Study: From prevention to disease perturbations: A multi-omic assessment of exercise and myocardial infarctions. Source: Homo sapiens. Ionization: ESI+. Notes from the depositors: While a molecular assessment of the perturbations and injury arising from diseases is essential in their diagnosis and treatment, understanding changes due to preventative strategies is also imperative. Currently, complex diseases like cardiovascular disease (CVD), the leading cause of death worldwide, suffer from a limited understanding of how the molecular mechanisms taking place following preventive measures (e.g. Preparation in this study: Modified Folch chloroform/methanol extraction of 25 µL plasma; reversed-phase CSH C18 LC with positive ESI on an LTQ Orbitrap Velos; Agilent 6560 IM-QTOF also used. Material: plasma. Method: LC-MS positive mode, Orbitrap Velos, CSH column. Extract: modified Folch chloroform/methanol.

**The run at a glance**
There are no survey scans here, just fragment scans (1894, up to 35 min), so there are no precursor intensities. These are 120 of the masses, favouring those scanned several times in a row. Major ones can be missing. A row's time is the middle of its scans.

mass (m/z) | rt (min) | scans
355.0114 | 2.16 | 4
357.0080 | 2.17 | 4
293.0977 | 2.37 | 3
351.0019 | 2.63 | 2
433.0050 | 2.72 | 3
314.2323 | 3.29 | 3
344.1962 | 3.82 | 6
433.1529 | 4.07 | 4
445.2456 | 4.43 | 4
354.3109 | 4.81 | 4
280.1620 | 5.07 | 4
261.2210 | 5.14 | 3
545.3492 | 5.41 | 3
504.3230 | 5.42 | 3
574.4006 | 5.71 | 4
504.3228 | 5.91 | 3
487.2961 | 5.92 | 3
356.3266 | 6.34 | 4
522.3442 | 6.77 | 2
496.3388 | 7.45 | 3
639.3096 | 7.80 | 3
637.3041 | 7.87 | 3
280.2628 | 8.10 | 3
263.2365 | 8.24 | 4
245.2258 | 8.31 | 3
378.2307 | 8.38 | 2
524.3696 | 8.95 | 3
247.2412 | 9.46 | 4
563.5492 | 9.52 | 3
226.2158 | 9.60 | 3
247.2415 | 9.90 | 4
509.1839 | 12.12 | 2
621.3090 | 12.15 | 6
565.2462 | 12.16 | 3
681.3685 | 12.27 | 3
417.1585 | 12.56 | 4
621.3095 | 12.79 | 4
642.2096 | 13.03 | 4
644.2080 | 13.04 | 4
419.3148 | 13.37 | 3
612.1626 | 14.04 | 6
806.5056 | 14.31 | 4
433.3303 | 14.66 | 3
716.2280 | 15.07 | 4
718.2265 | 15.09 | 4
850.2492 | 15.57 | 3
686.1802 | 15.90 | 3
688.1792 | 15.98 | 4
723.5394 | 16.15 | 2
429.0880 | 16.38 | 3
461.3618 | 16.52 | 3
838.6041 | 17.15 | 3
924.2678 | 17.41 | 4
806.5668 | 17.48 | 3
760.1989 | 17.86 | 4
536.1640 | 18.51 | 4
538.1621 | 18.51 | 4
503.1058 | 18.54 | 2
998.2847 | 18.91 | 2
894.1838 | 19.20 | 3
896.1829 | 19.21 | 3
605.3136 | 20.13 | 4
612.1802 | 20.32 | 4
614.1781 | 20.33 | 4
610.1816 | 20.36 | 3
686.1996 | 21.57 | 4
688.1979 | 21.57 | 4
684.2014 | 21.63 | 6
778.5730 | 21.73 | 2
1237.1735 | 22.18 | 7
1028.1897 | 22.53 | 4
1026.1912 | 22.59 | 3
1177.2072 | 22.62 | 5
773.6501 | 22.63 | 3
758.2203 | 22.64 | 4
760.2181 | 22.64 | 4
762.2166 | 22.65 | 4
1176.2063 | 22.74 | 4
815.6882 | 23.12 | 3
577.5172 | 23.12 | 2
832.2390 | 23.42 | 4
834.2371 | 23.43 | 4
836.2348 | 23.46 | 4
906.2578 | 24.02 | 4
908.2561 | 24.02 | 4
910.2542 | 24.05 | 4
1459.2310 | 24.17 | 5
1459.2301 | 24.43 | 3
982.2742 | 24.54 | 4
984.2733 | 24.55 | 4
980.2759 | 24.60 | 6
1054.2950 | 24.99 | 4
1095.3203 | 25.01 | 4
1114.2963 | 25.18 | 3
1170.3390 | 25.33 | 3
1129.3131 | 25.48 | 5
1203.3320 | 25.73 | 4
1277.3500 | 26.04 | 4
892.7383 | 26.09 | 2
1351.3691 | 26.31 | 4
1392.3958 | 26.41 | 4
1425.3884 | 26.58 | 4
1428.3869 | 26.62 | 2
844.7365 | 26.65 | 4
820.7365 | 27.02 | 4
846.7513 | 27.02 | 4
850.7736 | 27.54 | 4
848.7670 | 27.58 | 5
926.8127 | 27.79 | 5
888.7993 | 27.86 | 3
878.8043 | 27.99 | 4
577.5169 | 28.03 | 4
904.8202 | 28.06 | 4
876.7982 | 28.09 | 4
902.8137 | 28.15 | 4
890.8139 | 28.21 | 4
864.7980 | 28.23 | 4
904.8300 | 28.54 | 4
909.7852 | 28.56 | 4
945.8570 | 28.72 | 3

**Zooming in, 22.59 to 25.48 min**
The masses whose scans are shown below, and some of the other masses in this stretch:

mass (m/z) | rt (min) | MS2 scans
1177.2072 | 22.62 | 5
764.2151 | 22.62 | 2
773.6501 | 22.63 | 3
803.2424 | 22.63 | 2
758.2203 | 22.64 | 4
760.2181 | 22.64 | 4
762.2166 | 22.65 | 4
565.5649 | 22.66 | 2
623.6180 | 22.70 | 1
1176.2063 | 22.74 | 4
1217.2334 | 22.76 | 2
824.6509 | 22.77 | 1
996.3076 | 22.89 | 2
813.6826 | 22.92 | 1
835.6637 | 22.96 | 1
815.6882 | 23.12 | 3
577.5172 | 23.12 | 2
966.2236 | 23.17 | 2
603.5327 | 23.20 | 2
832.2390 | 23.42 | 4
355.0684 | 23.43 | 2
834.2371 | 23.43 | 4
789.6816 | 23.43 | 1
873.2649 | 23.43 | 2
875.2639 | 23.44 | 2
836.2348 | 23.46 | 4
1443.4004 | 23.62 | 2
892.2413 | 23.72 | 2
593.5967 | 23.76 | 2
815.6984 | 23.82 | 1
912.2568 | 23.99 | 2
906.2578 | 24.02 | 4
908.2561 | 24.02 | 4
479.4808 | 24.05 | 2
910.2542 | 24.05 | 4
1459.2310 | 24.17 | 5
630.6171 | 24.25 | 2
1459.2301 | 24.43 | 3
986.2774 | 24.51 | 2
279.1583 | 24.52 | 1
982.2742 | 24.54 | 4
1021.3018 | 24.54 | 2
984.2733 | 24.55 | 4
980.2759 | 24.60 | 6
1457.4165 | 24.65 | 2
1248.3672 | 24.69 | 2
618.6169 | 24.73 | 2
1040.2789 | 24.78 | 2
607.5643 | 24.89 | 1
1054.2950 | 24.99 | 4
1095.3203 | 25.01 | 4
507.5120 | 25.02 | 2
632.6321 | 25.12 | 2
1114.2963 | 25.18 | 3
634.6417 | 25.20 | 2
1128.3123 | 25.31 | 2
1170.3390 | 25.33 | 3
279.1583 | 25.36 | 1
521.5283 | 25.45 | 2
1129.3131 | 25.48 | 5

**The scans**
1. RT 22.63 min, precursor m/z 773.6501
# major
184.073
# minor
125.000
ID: [M+H]+ of SM 39:1;O2, C44H89N2O6P (rule-based lipid annotation).

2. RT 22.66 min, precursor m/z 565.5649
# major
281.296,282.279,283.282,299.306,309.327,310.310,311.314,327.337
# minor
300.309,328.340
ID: Fragment formulas: 310.310 C20H40NO+, 282.279 C18H36NO+. Likely N-[2-(hexadecanoylamino)ethyl]octadecanamide, CCCCCCCCCCCCCCCCCC(=O)NCCNC(=O)CCCCCCCCCCCCCCC or a close isomer (C36H72N2O2, [M+H]+).

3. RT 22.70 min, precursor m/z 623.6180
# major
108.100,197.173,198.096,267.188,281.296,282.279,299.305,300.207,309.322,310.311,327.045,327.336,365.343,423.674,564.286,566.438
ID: Tentative formulas, best first: C38H79N4O2+ 0.20. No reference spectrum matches.

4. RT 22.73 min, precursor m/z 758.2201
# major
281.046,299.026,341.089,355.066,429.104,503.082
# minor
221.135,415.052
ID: Likely siloxane background ion. This scan alone may not settle the call.

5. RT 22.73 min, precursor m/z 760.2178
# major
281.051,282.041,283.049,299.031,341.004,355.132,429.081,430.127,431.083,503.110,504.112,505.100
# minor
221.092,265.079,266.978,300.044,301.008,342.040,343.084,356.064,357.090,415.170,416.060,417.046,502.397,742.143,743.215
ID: Likely siloxane background ion. This scan alone may not settle the call.

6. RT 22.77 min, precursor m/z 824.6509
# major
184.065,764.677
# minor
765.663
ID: C48H91NO7P+; most likely C48H92NO8P as [M+H-H2O]+. No structure assigned.

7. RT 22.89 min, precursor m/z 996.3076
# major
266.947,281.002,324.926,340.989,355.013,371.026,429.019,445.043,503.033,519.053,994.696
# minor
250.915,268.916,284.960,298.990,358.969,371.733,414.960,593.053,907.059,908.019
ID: Likely siloxane background ion. This scan alone may not settle the call.

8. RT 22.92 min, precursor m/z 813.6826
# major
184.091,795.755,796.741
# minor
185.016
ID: Ion formula probably C47H94N2O6P+. This scan alone may not settle the call. Some main peaks are unassigned, so the spectrum may be mixed.

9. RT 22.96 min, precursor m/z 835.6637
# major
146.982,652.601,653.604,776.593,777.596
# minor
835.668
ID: Lipid SM 42:2;O2 (C47H93N2O6P, [M+Na]+); chains and positions are not fixed.

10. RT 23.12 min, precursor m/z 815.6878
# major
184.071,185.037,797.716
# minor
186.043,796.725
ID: Ion formula probably C47H94N2O6P+. The selected precursor is its M+2 isotope peak.

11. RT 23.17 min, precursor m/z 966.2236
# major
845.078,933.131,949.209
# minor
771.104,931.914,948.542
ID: Likely siloxane background ion. This scan alone may not settle the call.

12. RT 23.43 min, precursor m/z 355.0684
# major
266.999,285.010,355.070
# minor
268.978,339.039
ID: Likely siloxane background ion.

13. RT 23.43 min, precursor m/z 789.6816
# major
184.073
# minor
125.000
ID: C45H94N2O6P+; most likely C45H93N2O6P as [M+H]+. No structure assigned. Class: Sphingolipids.

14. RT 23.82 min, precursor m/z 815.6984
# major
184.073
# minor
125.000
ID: SM 42:1;O2, C47H95N2O6P, [M+H]+; sphingomyelin by its class-specific fragments.

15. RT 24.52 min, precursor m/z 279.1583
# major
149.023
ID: C16H23O4+; most likely C16H22O4 as [M+H]+. No structure assigned. Class: Benzene and substituted derivatives. This scan alone may not settle the call.
Possible structures for C16H22O4 [M+H]+ (probability): Dibutyl phthalate, CCCCOC(=O)c1ccccc1C(=O)OCCCC 25%; Diisobutyl phthalate, CC(C)COC(=O)c1ccccc1C(=O)OCC(C)C 7%; Octyl hydrogen phthalate, CCCCCCCCOC(=O)c1ccccc1C(=O)O 5%; other 63%

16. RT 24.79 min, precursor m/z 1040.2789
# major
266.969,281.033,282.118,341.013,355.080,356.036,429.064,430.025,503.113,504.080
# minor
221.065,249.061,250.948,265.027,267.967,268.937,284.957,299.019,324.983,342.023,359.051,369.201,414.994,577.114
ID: Likely siloxane background ion. This scan alone may not settle the call.

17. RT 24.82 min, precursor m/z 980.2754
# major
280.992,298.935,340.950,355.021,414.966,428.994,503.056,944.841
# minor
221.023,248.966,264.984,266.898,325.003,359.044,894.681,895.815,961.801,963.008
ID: Likely siloxane background ion. This scan alone may not settle the call.

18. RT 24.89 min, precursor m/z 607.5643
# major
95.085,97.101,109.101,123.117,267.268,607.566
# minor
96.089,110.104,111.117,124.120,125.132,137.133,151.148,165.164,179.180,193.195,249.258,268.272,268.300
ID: Fragments: 109.101 C8H13+, 97.101 C7H13+, 95.085 C7H11+. Ion formula C39H75O4+; adduct and structure open. Class: Glycerolipids.

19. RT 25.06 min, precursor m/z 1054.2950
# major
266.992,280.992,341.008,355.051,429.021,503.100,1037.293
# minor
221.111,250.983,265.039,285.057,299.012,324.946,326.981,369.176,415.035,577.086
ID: Likely siloxane background ion. This scan alone may not settle the call.

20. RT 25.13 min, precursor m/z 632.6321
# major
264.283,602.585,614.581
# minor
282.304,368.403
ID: Likely inorganic or metal-containing ion.

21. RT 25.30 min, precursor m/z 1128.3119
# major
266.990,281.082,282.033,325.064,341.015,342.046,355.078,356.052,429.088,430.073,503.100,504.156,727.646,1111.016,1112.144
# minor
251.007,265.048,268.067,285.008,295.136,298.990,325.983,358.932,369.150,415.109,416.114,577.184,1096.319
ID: Likely siloxane background ion. This scan alone may not settle the call.

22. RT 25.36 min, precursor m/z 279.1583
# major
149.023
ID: C16H23O4+; most likely C16H22O4 as [M+H]+. No structure assigned. Class: Benzene and substituted derivatives. This scan alone may not settle the call.
Possible structures for C16H22O4 [M+H]+ (probability): Dibutyl phthalate, CCCCOC(=O)c1ccccc1C(=O)OCCCC 25%; Diisobutyl phthalate, CC(C)COC(=O)c1ccccc1C(=O)OCC(C)C 7%; Octyl hydrogen phthalate, CCCCCCCCOC(=O)c1ccccc1C(=O)O 5%; other 63%

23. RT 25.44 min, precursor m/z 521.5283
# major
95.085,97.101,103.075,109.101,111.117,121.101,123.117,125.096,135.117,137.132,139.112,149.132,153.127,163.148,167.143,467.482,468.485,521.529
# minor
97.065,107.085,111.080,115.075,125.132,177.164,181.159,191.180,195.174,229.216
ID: Low-mass fragments fit 123.117 C9H15+, 111.117 C8H15+, 109.101 C8H13+, 97.101 C7H13+, 95.085 C7H11+. Tentative formulas, best first: C35H69O2+ 0.86. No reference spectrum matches.

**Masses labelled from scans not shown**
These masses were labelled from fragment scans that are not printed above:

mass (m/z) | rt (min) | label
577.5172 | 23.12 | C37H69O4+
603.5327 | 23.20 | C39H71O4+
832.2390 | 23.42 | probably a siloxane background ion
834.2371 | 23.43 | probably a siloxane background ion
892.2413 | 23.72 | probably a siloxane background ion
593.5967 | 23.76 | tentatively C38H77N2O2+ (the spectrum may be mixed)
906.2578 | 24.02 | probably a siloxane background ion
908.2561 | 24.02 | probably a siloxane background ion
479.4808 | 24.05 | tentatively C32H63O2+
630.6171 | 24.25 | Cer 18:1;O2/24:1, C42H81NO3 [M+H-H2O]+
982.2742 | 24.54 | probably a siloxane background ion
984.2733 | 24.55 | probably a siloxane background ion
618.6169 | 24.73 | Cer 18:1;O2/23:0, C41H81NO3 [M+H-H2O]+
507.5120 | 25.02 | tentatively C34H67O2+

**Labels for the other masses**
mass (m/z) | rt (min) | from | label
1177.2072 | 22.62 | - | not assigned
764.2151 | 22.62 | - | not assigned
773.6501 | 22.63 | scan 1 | SM 39:1;O2, C44H89N2O6P [M+H]+
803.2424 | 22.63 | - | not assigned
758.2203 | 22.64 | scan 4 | probably a siloxane background ion
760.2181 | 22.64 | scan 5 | probably a siloxane background ion
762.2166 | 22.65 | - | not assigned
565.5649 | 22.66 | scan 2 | likely N-[2-(hexadecanoylamino)ethyl]octadecanamide or an isomer, C36H72N2O2 [M+H]+, usually a lab contaminant
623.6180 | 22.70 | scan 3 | not assigned
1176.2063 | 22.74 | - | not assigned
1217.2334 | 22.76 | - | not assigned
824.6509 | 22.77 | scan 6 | probably C48H92NO8P [M+H-H2O]+
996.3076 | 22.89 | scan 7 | probably a siloxane background ion
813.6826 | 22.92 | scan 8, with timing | probably [M+H]+ of the molecule that gives 835.6637 (SM 42:2;O2)
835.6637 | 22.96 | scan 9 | SM 42:2;O2, C47H93N2O6P [M+Na]+
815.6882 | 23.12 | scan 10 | perhaps an isotope peak of C47H94N2O6P+
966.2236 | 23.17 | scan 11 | probably a siloxane background ion
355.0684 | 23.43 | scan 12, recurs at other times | probably a siloxane background ion (perhaps background, or a peak's tail)
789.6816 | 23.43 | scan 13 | probably C45H93N2O6P [M+H]+
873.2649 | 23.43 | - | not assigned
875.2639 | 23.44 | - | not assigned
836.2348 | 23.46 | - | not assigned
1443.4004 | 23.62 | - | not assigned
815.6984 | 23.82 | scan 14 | SM 42:1;O2, C47H95N2O6P [M+H]+
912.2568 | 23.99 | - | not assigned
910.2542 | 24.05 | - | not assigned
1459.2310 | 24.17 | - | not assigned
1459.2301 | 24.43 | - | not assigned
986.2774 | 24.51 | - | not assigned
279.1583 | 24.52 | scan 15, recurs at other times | probably C16H22O4 [M+H]+ (perhaps background, or a peak's tail)
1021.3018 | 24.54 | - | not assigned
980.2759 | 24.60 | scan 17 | probably a siloxane background ion
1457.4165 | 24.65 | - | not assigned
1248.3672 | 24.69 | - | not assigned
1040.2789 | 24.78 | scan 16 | probably a siloxane background ion
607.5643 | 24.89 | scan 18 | C39H75O4+
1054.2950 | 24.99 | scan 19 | probably a siloxane background ion
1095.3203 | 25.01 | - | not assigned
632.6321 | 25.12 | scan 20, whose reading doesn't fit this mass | not assigned
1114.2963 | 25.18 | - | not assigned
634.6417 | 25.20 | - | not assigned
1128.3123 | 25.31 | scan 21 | probably a siloxane background ion
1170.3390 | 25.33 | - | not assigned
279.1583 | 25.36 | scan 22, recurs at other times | probably C16H22O4 [M+H]+ (perhaps background, or a peak's tail)
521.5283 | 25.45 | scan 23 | not assigned
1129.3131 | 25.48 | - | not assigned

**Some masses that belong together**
- At 22.96 min, 2 masses probably come from one molecule, SM 42:2;O2 (C47H93N2O6P): 835.6637 [M+Na]+ and 813.6826 [M+H]+.